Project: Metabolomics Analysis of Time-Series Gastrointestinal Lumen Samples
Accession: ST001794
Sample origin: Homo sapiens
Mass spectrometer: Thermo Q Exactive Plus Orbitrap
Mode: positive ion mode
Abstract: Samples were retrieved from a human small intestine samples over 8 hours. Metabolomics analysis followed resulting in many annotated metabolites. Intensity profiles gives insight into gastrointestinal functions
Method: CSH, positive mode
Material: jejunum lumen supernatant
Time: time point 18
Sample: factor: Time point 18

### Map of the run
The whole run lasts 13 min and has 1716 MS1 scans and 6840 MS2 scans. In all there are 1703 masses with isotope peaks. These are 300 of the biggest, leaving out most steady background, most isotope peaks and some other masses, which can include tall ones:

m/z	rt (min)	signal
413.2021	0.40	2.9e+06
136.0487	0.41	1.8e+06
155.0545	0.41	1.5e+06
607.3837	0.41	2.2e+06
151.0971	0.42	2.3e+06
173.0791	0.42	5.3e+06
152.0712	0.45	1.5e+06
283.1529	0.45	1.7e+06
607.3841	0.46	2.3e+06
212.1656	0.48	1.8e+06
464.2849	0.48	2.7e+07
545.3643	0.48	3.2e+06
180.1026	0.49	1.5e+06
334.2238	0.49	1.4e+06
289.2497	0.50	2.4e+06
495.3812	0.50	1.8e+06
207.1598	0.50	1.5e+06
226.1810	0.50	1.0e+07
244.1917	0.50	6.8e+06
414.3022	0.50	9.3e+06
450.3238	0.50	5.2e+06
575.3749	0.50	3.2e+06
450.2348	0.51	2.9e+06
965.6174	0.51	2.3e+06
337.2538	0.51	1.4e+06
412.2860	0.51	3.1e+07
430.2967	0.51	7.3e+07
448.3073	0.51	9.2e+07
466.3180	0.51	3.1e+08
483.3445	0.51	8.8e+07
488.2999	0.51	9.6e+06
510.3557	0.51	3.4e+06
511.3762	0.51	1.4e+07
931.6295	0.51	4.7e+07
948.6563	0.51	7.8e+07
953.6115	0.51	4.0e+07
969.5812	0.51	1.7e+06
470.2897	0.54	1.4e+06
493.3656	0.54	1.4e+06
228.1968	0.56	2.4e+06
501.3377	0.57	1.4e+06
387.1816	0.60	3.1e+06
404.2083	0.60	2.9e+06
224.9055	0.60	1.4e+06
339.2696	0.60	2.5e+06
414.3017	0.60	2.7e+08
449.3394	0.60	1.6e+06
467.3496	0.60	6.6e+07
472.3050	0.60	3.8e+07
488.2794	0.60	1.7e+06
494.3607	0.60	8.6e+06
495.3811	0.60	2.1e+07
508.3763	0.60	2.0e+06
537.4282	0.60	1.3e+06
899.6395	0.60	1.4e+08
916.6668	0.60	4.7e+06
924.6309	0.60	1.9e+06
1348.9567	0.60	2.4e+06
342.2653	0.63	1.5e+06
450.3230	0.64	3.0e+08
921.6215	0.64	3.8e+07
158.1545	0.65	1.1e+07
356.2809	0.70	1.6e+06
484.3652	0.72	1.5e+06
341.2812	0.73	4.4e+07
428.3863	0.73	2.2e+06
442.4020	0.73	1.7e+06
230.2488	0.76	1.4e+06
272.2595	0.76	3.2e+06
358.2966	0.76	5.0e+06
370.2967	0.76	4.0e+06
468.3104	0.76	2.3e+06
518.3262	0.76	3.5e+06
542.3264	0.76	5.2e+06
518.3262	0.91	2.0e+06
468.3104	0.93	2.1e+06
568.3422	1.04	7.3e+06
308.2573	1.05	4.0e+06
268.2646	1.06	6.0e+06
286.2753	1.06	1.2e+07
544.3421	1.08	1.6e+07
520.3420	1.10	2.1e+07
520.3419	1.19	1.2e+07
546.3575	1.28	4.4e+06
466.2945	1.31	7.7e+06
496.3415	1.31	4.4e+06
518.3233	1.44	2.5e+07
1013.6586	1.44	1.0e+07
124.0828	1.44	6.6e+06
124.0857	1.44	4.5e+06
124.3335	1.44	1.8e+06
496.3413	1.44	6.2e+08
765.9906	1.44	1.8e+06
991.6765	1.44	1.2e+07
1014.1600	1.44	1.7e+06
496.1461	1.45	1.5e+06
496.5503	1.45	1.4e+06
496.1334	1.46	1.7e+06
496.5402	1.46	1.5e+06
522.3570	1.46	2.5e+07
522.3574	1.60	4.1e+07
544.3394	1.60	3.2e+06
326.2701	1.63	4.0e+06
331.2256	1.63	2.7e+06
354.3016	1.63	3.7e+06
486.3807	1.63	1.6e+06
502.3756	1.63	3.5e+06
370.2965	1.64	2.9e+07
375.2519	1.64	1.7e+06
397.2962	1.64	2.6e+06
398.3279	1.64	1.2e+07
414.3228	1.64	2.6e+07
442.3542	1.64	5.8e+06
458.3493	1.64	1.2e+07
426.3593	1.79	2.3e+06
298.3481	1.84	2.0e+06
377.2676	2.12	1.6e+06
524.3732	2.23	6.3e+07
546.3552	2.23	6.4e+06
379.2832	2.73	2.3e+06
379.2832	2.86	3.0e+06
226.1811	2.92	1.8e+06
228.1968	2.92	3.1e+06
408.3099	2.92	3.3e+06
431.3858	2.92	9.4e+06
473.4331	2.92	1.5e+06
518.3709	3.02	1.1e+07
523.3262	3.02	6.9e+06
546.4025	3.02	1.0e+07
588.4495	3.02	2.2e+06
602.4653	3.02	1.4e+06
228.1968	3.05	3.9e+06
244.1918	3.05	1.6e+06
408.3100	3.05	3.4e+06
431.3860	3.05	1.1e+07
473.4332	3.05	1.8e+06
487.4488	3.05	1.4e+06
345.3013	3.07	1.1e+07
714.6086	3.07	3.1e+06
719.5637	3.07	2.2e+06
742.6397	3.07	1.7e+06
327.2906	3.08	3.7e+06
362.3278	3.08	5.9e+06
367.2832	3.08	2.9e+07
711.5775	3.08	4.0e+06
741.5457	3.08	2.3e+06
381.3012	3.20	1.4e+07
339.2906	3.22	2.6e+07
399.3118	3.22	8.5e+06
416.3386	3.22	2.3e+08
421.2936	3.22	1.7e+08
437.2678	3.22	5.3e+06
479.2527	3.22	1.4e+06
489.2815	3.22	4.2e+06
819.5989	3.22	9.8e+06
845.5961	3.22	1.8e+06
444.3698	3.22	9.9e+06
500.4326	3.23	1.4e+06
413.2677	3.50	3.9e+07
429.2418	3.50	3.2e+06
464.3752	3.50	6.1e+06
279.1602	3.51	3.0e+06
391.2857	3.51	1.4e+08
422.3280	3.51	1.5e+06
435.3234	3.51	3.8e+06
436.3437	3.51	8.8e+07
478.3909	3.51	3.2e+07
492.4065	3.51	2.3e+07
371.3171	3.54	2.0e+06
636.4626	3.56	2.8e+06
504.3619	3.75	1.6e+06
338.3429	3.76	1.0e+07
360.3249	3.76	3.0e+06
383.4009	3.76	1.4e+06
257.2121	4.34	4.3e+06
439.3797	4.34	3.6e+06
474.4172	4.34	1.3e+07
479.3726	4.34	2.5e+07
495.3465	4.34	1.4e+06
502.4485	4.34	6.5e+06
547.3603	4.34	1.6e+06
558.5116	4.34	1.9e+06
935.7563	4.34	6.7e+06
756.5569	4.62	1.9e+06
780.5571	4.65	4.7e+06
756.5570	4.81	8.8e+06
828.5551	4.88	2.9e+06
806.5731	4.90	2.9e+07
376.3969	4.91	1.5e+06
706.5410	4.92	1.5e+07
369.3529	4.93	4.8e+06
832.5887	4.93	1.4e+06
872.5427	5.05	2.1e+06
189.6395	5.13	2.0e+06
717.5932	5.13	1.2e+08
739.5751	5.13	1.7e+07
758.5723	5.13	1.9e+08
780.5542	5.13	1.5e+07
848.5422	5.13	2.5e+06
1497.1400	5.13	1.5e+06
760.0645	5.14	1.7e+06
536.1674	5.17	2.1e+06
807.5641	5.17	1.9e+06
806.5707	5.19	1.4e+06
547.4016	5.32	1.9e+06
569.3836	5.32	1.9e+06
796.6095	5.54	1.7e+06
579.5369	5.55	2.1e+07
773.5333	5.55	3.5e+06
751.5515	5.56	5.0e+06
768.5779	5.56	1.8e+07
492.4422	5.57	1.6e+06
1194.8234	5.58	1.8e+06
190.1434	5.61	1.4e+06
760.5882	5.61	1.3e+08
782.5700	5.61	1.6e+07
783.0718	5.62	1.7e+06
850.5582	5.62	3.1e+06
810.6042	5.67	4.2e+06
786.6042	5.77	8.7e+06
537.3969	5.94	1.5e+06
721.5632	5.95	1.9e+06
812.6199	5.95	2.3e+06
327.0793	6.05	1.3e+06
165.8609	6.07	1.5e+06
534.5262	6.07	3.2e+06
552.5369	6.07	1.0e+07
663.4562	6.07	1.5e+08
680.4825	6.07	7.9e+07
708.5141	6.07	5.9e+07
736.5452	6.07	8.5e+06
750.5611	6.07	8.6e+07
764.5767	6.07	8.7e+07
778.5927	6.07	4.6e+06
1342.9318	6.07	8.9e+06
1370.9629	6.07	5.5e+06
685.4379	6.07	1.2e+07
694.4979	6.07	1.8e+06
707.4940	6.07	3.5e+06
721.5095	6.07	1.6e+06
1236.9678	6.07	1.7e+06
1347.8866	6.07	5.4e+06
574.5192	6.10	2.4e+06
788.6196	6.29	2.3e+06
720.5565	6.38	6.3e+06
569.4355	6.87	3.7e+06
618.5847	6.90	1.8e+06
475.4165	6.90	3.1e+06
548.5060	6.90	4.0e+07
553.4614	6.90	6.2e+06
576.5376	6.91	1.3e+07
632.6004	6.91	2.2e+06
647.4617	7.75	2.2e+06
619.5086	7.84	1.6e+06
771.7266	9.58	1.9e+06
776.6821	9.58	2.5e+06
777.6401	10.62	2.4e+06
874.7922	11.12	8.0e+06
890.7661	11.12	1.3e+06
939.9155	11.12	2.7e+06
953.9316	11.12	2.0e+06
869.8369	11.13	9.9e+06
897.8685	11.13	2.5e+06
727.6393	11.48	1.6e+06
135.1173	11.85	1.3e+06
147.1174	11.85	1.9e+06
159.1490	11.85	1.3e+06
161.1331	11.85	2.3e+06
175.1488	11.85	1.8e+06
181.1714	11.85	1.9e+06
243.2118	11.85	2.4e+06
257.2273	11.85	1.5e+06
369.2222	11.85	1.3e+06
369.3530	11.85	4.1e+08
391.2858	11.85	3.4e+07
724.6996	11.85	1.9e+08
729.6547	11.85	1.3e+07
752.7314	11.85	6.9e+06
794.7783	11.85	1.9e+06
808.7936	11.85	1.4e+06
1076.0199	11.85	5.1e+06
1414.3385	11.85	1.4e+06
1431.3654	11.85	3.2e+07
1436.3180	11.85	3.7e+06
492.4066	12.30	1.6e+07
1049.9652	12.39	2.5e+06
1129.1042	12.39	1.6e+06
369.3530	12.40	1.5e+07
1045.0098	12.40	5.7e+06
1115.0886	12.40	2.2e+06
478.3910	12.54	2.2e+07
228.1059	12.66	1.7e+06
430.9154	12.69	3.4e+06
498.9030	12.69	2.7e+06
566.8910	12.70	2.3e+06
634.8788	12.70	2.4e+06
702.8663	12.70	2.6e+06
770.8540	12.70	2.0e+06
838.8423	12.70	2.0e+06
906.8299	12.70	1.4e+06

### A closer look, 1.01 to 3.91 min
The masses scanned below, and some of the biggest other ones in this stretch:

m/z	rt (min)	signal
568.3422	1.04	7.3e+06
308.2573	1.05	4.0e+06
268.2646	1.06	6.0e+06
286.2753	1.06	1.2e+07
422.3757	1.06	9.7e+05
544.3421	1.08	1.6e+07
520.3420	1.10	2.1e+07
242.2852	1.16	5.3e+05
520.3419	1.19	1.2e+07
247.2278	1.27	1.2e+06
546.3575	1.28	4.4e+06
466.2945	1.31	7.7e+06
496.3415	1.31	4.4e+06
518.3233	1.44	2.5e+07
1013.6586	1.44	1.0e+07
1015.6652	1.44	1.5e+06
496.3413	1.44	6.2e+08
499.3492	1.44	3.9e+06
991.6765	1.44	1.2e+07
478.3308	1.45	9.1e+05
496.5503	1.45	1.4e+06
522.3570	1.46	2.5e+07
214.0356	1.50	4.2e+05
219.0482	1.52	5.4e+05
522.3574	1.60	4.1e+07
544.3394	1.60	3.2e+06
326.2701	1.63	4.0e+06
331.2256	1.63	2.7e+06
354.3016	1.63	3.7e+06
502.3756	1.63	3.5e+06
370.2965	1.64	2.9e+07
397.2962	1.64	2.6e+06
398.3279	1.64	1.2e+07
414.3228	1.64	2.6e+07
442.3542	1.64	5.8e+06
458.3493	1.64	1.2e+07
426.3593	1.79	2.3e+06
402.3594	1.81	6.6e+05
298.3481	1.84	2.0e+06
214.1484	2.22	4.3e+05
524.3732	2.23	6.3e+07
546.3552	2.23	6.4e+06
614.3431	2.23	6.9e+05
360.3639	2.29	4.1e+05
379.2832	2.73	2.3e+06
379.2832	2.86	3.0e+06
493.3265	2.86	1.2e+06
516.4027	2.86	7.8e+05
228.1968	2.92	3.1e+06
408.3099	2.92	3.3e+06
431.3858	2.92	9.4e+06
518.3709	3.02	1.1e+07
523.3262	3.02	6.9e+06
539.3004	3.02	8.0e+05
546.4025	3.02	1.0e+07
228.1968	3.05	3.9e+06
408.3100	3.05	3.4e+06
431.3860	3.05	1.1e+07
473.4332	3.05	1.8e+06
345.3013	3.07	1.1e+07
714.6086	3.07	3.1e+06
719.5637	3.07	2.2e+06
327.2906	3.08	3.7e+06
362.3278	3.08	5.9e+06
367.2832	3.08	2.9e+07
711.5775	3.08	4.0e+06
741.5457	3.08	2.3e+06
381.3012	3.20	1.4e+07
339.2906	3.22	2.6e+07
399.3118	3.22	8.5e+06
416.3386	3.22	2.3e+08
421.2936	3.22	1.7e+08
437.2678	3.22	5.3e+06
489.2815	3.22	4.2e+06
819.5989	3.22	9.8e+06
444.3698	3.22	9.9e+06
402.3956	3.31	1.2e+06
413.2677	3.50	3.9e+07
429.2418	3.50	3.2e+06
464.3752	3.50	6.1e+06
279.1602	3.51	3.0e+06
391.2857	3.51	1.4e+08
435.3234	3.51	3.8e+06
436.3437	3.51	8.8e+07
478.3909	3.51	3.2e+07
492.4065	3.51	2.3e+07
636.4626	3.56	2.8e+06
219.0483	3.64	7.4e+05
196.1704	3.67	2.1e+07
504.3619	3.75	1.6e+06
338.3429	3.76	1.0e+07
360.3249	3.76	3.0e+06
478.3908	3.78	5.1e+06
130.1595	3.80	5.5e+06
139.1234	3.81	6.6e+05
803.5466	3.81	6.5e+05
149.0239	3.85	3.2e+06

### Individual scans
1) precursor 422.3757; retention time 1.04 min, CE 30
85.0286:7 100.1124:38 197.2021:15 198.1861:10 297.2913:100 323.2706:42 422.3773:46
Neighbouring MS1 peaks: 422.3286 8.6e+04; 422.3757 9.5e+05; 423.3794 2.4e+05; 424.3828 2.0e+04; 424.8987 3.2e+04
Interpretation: C25H48N3O2+; most likely C25H47N3O2 as [M+H]+. No structure assigned.
Assigned peaks:
422.3773 precursor
323.2706 C19H35N2O2+ (loss of C6H13N)
297.2913 C18H37N2O+ (loss of C7H11NO)
198.1861 C12H24NO+
197.2021 C12H25N2+
100.1124 C6H14N+
85.0286 C4H5O2+
Ranked candidates for C25H47N3O2 [M+H]+:
O=C(CCCCCCCCCCCNC(=O)NC1CCCCC1)NC1CCCCC1 (in silico): 23%
none of these: 77%

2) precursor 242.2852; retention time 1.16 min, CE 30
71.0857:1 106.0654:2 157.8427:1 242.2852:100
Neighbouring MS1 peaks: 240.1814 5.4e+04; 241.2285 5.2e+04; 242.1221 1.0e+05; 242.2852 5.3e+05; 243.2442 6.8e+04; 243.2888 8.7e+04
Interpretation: Ion formula C16H36N+; adduct and structure open.

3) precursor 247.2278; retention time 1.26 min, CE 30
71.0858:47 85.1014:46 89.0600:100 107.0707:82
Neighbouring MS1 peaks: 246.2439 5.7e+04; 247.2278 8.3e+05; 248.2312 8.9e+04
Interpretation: Tentatively 2-(2-decoxyethoxy)ethanol, CCCCCCCCCCOCCOCCO or a related isomer (C14H30O3, [M+H]+).
Assigned peaks:
107.0707 C4H11O3+ (loss of C10H20)
85.1014 C6H13+ (loss of C8H18O3)
71.0858 C5H11+ (loss of C9H20O3)

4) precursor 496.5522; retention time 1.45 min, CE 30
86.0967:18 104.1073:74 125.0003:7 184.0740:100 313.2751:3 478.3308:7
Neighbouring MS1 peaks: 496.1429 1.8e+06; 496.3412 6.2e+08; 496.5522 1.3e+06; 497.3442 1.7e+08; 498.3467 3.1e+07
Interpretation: Fragments with one fitting formula: 104.1073 C5H14NO+, 86.0967 C5H12N+. Possible markers: 104.1073 (choline). The spectrum may be mixed.

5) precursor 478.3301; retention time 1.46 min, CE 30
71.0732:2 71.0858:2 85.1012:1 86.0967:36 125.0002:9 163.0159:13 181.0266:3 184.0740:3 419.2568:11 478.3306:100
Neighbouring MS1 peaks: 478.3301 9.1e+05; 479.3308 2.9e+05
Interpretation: Probably LPC 16:0, C24H50NO7P, as [M+H-H2O]+.
Assigned peaks:
478.3306 precursor
419.2568 C21H40O6P+ (loss of C3H9N)
184.0740 C5H15NO4P+
181.0266 C5H10O5P+
163.0159 C5H8O4P+
125.0002 C2H6O4P+
86.0967 C5H12N+
85.1012 C6H13+
71.0858 C5H11+

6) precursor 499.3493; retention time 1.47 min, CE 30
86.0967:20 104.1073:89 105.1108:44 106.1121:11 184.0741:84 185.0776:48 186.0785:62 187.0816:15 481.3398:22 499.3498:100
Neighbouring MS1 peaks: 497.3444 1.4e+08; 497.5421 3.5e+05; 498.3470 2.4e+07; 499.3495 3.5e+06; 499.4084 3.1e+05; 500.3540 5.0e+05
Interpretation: Fragments with one fitting formula: 104.1073 C5H14NO+, 86.0967 C5H12N+. Possible markers: 104.1073 (choline).

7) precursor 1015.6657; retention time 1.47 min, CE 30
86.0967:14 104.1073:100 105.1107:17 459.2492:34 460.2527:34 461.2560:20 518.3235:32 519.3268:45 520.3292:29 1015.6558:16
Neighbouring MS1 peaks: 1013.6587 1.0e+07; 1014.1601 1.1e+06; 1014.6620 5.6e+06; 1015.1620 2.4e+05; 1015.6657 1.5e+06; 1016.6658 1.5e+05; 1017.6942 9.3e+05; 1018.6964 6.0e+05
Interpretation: Tentative composition C48H100N2NaO14P2+. The selected precursor is its M+2 isotope peak.

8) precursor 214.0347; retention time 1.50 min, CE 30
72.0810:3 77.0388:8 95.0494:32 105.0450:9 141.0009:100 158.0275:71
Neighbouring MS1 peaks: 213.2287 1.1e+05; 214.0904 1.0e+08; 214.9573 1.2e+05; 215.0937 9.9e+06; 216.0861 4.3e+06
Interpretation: No confident match or formula. The spectrum may be mixed.

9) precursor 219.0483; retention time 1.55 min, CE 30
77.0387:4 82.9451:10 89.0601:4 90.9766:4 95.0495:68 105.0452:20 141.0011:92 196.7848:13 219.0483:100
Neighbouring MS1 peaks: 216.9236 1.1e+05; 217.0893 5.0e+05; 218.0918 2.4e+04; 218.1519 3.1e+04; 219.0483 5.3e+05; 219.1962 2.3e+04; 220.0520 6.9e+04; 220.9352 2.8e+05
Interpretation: Likely Diphenylsulfone, O=S(=O)(c1ccccc1)c1ccccc1 (C12H10O2S, [M+H]+). Class: Benzene and substituted derivatives.
Assigned peaks:
219.0483 precursor
141.0011 C6H5O2S+ (*S(=O)(=O)c1ccccc1)
95.0495 C6H7O+ (loss of C6H4OS)
77.0387 C6H5+ phenyl
Ranked candidates for C12H10O2S [M+H]+:
Diphenylsulfone, O=S(=O)(c1ccccc1)c1ccccc1: 88%
none of these: 12%

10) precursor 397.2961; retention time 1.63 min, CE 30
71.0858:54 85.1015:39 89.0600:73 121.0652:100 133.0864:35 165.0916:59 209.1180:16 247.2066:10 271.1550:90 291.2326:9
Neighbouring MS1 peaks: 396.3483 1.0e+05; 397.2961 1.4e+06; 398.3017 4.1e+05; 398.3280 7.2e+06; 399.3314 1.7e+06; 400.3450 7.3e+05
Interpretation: C23H41O5+; most likely C23H40O5 as [M+H]+. No structure assigned.
Assigned peaks:
291.2326 C19H31O2+ (loss of C4H10O3)
271.1550 C14H23O5+ (loss of C9H18)
247.2066 C17H27O+ (loss of C6H14O4)
209.1180 C12H17O3+ (loss of C11H24O2)
165.0916 C10H13O2+
121.0652 C8H9O+
85.1015 C6H13+
71.0858 C5H11+
Ranked candidates for C23H40O5 [M+H]+:
CCCCCCC(C)(C)c1ccc(OCCOCCOCCOCCO)cc1: 25%
nonoxynol 4, CCCCCCCCCc1ccc(OCCOCCOCCOCCO)cc1: 19%
none of these: 56%

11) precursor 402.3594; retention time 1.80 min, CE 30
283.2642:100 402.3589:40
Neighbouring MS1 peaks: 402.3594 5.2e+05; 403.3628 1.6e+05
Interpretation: Ion formula C23H48NO4+; adduct and structure open. This scan alone may not settle the call.
Assigned peaks:
402.3589 precursor
283.2642 C18H35O2+ (loss of C5H13NO2)

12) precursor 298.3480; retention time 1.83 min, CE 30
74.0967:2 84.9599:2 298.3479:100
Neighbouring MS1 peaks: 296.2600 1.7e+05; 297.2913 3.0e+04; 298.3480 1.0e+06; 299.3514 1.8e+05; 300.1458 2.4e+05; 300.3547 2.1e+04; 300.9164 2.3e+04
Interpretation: Ion formula C20H44N+; adduct and structure open. Class: Organonitrogen compounds.
Assigned peaks:
298.3479 precursor
74.0967 C4H12N+

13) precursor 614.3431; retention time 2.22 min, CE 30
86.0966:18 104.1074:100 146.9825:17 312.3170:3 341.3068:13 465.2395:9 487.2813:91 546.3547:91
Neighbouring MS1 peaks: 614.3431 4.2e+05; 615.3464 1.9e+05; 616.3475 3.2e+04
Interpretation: Fragments with one fitting formula: 104.1074 C5H14NO+, 86.0966 C5H12N+. Possible markers: 104.1074 (choline), 86.0966 (leucine or isoleucine immonium).

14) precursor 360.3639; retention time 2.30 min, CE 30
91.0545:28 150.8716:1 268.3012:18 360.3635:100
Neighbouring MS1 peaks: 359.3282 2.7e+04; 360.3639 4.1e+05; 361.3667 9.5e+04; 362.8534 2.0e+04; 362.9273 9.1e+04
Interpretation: Likely Cetalkonium, CCCCCCCCCCCCCCCC[N+](C)(C)Cc1ccccc1 or a close isomer (C25H46N, [M]+).
Assigned peaks:
360.3635 precursor
268.3012 C18H38N+ (loss of C7H8)
91.0545 C7H7+
Ranked candidates for C25H46N [M]+:
Cetalkonium, CCCCCCCCCCCCCCCC[N+](C)(C)Cc1ccccc1: 29%
none of these: 71%

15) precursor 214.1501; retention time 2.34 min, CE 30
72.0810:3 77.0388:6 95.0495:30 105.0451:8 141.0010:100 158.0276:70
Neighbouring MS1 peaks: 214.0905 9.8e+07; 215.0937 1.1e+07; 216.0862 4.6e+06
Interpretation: Unknown. The spectrum may be mixed.

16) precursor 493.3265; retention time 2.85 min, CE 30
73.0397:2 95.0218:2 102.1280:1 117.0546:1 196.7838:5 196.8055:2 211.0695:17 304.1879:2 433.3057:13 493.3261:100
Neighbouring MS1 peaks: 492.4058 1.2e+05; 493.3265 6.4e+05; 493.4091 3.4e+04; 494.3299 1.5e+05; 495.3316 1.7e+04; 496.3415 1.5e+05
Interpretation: C25H46N2NaO6+; most likely C25H46N2O6 as [M+Na]+. No structure assigned.
Assigned peaks:
493.3261 precursor
433.3057 C23H42N2NaO4+ (loss of C2H4O2)
211.0695 C7H12N2NaO4+
117.0546 C5H9O3+
102.1280 C6H16N+
95.0218 C2H4N2NaO+
73.0397 C2H5N2O+

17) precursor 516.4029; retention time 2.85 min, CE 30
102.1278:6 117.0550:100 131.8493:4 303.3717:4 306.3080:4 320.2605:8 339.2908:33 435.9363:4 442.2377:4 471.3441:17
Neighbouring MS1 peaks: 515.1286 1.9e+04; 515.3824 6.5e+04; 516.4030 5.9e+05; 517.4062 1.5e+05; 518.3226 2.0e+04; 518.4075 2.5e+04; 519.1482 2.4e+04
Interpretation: Tentative formulas, best first: C27H54N3O6+, score 0.44. Precursor loses C2H7N to 471.3441. Fragments with one fitting formula: 117.0550 C5H9O3+, 102.1278 C6H16N+.

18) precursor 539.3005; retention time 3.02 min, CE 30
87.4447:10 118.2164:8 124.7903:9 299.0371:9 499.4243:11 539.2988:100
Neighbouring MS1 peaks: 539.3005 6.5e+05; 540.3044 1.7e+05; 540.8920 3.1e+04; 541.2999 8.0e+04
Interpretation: Ion formula C27H48KO8+; adduct and structure open. This ion alone may not settle the call.

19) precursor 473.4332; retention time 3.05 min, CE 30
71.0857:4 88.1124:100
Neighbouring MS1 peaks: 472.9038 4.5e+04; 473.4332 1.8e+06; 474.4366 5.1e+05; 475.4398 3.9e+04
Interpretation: Tentative formulas, best first: C27H57N2O4+, score 0.84. Under C27H57N2O4+: fragments: 88.1124 C5H14N+, 71.0857 C5H11+.

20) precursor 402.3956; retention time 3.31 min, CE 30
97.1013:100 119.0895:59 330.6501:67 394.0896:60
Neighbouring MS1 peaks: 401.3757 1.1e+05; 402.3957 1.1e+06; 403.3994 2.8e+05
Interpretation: Tentative composition C24H52NO3+.

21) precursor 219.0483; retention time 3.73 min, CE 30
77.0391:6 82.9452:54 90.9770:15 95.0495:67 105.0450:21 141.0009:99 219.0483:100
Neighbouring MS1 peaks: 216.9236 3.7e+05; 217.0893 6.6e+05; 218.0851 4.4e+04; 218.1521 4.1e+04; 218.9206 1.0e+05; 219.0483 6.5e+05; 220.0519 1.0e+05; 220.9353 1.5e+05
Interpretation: Best structure, with high confidence: Diphenylsulfone, O=S(=O)(c1ccccc1)c1ccccc1 (C12H10O2S, [M+H]+).
Assigned peaks:
219.0483 precursor
141.0009 C6H5O2S+ (*S(=O)(=O)c1ccccc1)
95.0495 C6H7O+ (loss of C6H4OS)
77.0391 C6H5+ phenyl
Ranked candidates for C12H10O2S [M+H]+:
Diphenylsulfone, O=S(=O)(c1ccccc1)c1ccccc1: 91%
none of these: 9%

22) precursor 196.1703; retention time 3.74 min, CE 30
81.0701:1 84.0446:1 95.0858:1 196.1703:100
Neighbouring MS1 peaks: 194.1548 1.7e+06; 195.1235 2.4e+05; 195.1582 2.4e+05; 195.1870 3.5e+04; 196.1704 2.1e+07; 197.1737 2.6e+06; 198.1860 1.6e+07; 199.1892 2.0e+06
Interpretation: Ion formula C12H22NO+; adduct and structure open.
Assigned peaks:
196.1703 precursor
95.0858 C7H11+ (loss of C5H11NO)
84.0446 C4H6NO+ (loss of C8H16)
81.0701 C6H9+ (loss of C6H13NO)

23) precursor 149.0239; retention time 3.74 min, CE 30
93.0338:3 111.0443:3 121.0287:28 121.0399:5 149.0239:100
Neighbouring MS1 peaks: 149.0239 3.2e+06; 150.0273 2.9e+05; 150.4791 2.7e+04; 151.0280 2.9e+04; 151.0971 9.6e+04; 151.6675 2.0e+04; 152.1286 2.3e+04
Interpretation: Ion formula C8H5O3+; adduct and structure open. May be an in-source fragment.
Assigned peaks:
149.0239 precursor
121.0287 C7H5O2+ (loss of CO)
93.0338 C6H5O+ (loss of C2O2)

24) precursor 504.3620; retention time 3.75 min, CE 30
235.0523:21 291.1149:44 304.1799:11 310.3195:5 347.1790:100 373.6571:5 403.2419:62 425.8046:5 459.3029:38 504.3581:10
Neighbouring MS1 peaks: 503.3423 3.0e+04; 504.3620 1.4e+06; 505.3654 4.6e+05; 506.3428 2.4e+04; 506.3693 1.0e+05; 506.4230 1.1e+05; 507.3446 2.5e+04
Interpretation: [M+NH4]+ of C30H47O3P; best candidate, uncertain: bis(2,4-ditert-butylphenyl) ethyl phosphite, CCOP(Oc1ccc(C(C)(C)C)cc1C(C)(C)C)Oc1ccc(C(C)(C)C)cc1C(C)(C)C.
Assigned peaks:
504.3581 precursor
459.3029 C28H44O3P+ (loss of C2H7N)
403.2419 C24H36O3P+ (loss of C6H15N)
347.1790 C20H28O3P+ (loss of C10H23N)
291.1149 C16H20O3P+
235.0523 C12H12O3P+
Ranked candidates for C30H47O3P [M+NH4]+:
bis(2,4-ditert-butylphenyl) ethyl phosphite, CCOP(Oc1ccc(C(C)(C)C)cc1C(C)(C)C)Oc1ccc(C(C)(C)C)cc1C(C)(C)C: 63%
none of these: 37%

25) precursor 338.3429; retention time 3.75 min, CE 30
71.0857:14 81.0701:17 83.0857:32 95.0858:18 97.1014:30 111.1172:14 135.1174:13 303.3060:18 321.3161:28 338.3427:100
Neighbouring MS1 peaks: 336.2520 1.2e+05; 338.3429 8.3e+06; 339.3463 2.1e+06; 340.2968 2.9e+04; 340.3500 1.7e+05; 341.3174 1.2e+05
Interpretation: C22H44NO+; most likely C22H43NO as [M+H]+. No structure assigned.
Assigned peaks:
338.3427 precursor
321.3161 C22H41O+ (loss of NH3)
303.3060 C22H39+ (loss of H2O + NH3)
135.1174 C10H15+
111.1172 C8H15+
97.1014 C7H13+
95.0858 C7H11+
83.0857 C6H11+
81.0701 C6H9+
71.0857 C5H11+

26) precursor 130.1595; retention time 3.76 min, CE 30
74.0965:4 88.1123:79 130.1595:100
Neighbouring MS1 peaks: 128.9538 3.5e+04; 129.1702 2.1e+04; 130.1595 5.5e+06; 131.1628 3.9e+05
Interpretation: Ion formula C8H20N+; adduct and structure open.
Assigned peaks:
130.1595 precursor
88.1123 C5H14N+ (loss of C3H6)
74.0965 C4H12N+ (loss of C4H8)

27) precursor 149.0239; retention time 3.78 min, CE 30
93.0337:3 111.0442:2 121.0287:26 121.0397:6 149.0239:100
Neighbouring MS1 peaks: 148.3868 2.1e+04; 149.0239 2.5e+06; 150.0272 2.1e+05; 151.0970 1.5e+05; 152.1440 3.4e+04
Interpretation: Ion formula C8H5O3+; adduct and structure open. May be an in-source fragment.
Assigned peaks:
149.0239 precursor
121.0287 C7H5O2+ (loss of CO)
93.0337 C6H5O+ (loss of C2O2)

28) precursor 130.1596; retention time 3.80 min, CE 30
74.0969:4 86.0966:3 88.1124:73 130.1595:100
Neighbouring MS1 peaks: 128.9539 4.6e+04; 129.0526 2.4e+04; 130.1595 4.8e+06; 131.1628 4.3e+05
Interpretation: Ion formula C8H20N+; adduct and structure open.
Assigned peaks:
130.1595 precursor
88.1124 C5H14N+ (loss of C3H6)
74.0969 C4H12N+ (loss of C4H8)

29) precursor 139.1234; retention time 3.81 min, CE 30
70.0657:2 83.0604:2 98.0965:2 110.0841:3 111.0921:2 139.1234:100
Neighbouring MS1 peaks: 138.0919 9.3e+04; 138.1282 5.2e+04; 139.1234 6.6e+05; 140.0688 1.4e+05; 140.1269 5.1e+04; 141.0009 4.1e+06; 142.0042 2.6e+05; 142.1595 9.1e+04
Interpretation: Ion formula C8H15N2+; adduct and structure open.
Assigned peaks:
139.1234 precursor
111.0921 C6H11N2+ (loss of C2H4)
98.0965 C6H12N+ (loss of C2H3N)
83.0604 C4H7N2+ (loss of C4H8)
70.0657 C4H8N+ (loss of C4H7N)

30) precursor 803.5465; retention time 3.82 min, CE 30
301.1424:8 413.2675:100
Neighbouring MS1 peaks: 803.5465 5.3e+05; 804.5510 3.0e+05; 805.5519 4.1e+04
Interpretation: Ion formula C48H76NaO8+; adduct and structure open.
Assigned peaks:
413.2675 C24H38NaO4+
301.1424 C16H22NaO4+

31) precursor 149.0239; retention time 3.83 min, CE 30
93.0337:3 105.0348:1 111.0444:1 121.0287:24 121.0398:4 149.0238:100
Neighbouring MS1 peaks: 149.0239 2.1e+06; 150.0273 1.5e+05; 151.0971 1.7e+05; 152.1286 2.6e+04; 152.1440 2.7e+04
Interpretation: Ion formula C8H5O3+; adduct and structure open. May be an in-source fragment.
Assigned peaks:
149.0238 precursor
121.0287 C7H5O2+ (loss of CO)
93.0337 C6H5O+ (loss of C2O2)

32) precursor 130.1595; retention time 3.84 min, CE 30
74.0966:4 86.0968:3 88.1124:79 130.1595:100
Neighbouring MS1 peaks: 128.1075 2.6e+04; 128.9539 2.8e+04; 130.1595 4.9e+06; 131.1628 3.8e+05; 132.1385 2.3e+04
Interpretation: Ion formula C8H20N+; adduct and structure open.
Assigned peaks:
130.1595 precursor
88.1124 C5H14N+ (loss of C3H6)
74.0966 C4H12N+ (loss of C4H8)

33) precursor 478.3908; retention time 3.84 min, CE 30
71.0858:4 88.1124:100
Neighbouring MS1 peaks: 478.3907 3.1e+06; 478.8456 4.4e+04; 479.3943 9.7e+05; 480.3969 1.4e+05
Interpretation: Ion formula C29H52NO4+; adduct and structure open.
Assigned peaks:
88.1124 C5H14N+

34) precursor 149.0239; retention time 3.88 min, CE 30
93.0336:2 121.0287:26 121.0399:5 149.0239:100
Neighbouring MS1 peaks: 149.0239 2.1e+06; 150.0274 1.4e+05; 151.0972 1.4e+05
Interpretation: Ion formula C8H5O3+; adduct and structure open. May be an in-source fragment.
Assigned peaks:
149.0239 precursor
121.0287 C7H5O2+ (loss of CO)
93.0336 C6H5O+ (loss of C2O2)

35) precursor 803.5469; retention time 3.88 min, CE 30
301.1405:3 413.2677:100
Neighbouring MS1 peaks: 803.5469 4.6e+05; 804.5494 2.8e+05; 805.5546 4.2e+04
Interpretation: Ion formula C48H76NaO8+; adduct and structure open.
Assigned peaks:
413.2677 C24H38NaO4+

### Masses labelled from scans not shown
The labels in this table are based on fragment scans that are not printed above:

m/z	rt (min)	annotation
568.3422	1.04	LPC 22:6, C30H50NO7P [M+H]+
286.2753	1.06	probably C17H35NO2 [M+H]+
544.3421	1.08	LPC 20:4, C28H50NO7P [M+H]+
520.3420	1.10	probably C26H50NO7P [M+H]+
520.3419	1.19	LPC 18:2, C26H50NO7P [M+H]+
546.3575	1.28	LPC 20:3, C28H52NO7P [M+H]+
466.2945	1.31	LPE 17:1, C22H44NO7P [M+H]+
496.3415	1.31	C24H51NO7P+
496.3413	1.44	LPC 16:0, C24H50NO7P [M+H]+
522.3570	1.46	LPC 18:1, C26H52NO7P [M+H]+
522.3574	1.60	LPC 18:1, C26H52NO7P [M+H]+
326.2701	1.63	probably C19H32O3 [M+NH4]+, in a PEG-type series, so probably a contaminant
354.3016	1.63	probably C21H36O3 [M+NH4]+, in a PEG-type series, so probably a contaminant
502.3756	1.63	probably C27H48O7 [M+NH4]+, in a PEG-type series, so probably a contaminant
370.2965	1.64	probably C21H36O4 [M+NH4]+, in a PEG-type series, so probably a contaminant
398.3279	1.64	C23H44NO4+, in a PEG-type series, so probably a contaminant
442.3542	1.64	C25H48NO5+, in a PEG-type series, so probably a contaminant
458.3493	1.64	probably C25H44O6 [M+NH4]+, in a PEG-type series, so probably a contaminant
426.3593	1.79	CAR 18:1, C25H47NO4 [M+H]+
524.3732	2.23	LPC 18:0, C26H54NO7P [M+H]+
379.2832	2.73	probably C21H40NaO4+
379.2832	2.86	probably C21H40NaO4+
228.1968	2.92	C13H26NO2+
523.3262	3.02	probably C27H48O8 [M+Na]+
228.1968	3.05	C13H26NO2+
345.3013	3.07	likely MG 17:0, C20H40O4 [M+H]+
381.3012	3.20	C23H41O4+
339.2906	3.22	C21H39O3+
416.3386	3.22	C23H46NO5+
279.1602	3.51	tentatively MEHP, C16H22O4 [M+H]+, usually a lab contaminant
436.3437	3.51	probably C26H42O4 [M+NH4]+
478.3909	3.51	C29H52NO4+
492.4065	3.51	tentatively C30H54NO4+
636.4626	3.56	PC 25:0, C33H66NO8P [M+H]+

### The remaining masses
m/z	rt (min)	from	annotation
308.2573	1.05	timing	probably [M+Na]+ of the molecule that gives 286.2753 (C17H35NO2)
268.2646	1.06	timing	probably [M+H-H2O]+ of the molecule that gives 286.2753 (C17H35NO2)
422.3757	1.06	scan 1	probably C25H47N3O2 [M+H]+
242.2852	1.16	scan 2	probably C16H36N+
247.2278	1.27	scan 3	tentatively 2-(2-decoxyethoxy)ethanol or an isomer, C14H30O3 [M+H]+, usually a lab contaminant
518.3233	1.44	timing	probably [M+Na]+ of the molecule that gives 496.3413 (LPC 16:0)
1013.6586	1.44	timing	probably [2M+Na]+ of the molecule that gives 496.3413 (LPC 16:0)
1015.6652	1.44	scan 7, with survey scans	probably an isotope peak of 1013.6586
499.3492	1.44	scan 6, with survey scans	probably an isotope peak of 496.3413
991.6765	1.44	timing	probably [2M+H]+ of the molecule that gives 496.3413 (LPC 16:0)
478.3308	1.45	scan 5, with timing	probably [M+H-H2O]+ of the molecule that gives 496.3413 (LPC 16:0)
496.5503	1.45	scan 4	unlabelled
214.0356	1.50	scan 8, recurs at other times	unlabelled (perhaps background, or a peak's tail)
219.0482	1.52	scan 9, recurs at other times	likely Diphenylsulfone, C12H10O2S [M+H]+, usually a lab contaminant (perhaps background, or a peak's tail)
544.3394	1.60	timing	probably [M+Na]+ of the molecule that gives 522.3574 (LPC 18:1)
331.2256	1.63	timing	probably [M+Na]+ of the molecule that gives 326.2701 (C19H32O3), in a PEG-type series, so probably a contaminant
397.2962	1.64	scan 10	probably C23H40O5 [M+H]+
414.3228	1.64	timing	probably [M+NH4]+ of the molecule that gives 397.2962 (C23H40O5)
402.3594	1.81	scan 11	probably C23H48NO4+
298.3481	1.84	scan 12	C20H44N+
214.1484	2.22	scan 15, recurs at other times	unlabelled (perhaps background, or a peak's tail)
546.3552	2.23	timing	probably [M+Na]+ of the molecule that gives 524.3732 (LPC 18:0)
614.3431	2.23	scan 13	unlabelled
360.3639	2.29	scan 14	likely Cetalkonium or an isomer, C25H46N [M]+, usually a lab contaminant
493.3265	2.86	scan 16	probably C25H46N2O6 [M+Na]+
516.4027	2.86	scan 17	unlabelled
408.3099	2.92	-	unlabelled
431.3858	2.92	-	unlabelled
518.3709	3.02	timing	probably [M+NH4]+ of the molecule that gives 523.3262 (C27H48O8)
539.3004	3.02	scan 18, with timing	probably [M+K]+ of the molecule that gives 523.3262 (C27H48O8)
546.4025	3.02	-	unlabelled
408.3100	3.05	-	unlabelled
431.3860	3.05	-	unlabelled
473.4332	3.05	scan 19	unlabelled
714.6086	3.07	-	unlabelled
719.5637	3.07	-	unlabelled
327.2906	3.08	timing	probably [M+H-H2O]+ of the molecule that gives 345.3013 (likely MG 17:0)
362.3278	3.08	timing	probably [M+NH4]+ of the molecule that gives 345.3013 (likely MG 17:0)
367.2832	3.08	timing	probably [M+Na]+ of the molecule that gives 345.3013 (likely MG 17:0)
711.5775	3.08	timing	probably [2M+Na]+ of the molecule that gives 345.3013 (likely MG 17:0)
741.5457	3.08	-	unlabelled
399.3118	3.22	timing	probably [M+H]+ of the molecule that gives 416.3386 (C23H42O5)
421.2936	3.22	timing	probably [M+Na]+ of the molecule that gives 416.3386 (C23H42O5)
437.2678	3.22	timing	probably [M+K]+ of the molecule that gives 416.3386 (C23H42O5)
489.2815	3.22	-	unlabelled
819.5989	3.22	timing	probably [2M+Na]+ of the molecule that gives 416.3386 (C23H42O5)
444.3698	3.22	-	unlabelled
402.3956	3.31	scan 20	tentatively C24H52NO3+
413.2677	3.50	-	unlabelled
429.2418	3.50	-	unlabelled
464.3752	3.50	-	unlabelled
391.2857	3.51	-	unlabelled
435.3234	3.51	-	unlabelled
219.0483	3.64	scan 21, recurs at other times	Diphenylsulfone, C12H10O2S [M+H]+, usually a lab contaminant (perhaps background, or a peak's tail)
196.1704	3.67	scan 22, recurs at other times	C12H22NO+ (perhaps background, or a peak's tail)
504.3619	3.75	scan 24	tentatively bis(2,4-ditert-butylphenyl) ethyl phosphite, C30H47O3P [M+NH4]+, usually a lab contaminant
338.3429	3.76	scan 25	probably C22H43NO [M+H]+
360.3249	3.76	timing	probably [M+Na]+ of the molecule that gives 338.3429 (C22H43NO)
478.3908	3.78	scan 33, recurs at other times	C29H52NO4+ (perhaps background, or a peak's tail)
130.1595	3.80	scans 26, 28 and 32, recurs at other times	C8H20N+ (perhaps background, or a peak's tail)
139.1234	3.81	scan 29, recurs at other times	C8H15N2+ (perhaps background, or a peak's tail)
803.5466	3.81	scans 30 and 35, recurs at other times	C48H76NaO8+ (perhaps background, or a peak's tail)
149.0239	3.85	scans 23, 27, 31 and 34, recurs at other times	C8H5O3+ (perhaps background, or a peak's tail)

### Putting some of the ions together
- At 1.06 min, 3 masses probably come from one molecule, C17H35NO2: 286.2753 [M+H]+, 308.2573 [M+Na]+ and 268.2646 [M+H-H2O]+.
- At 1.44 min, 5 masses probably come from one molecule, LPC 16:0 (C24H50NO7P): 496.3413 [M+H]+, 518.3233 [M+Na]+, 478.3308 [M+H-H2O]+, 991.6765 [2M+H]+ and 1013.6586 [2M+Na]+.
- At 1.60 min, 2 masses probably come from one molecule, LPC 18:1 (C26H52NO7P): 522.3574 [M+H]+ and 544.3394 [M+Na]+.
- At 1.63 min, 2 masses probably come from one molecule, C19H32O3, in a PEG-type series, so probably a contaminant: 326.2701 [M+NH4]+ and 331.2256 [M+Na]+.
- At 1.64 min, 2 masses probably come from one molecule, C23H40O5: 397.2962 [M+H]+ and 414.3228 [M+NH4]+.
- At 2.23 min, 2 masses probably come from one molecule, LPC 18:0 (C26H54NO7P): 524.3732 [M+H]+ and 546.3552 [M+Na]+.
- At 3.02 min, 3 masses probably come from one molecule, C27H48O8: 523.3262 [M+Na]+, 518.3709 [M+NH4]+ and 539.3004 [M+K]+.
- At 3.07 min, 5 masses probably come from one molecule, likely MG 17:0 (C20H40O4): 345.3013 [M+H]+, 367.2832 [M+Na]+, 362.3278 [M+NH4]+, 327.2906 [M+H-H2O]+ and 711.5775 [2M+Na]+.
- At 3.22 min, 5 masses probably come from one molecule, C23H42O5: 416.3386 [M+NH4]+, 399.3118 [M+H]+, 421.2936 [M+Na]+, 437.2678 [M+K]+ and 819.5989 [2M+Na]+.
- At 3.76 min, 2 masses probably come from one molecule, C22H43NO: 338.3429 [M+H]+ and 360.3249 [M+Na]+.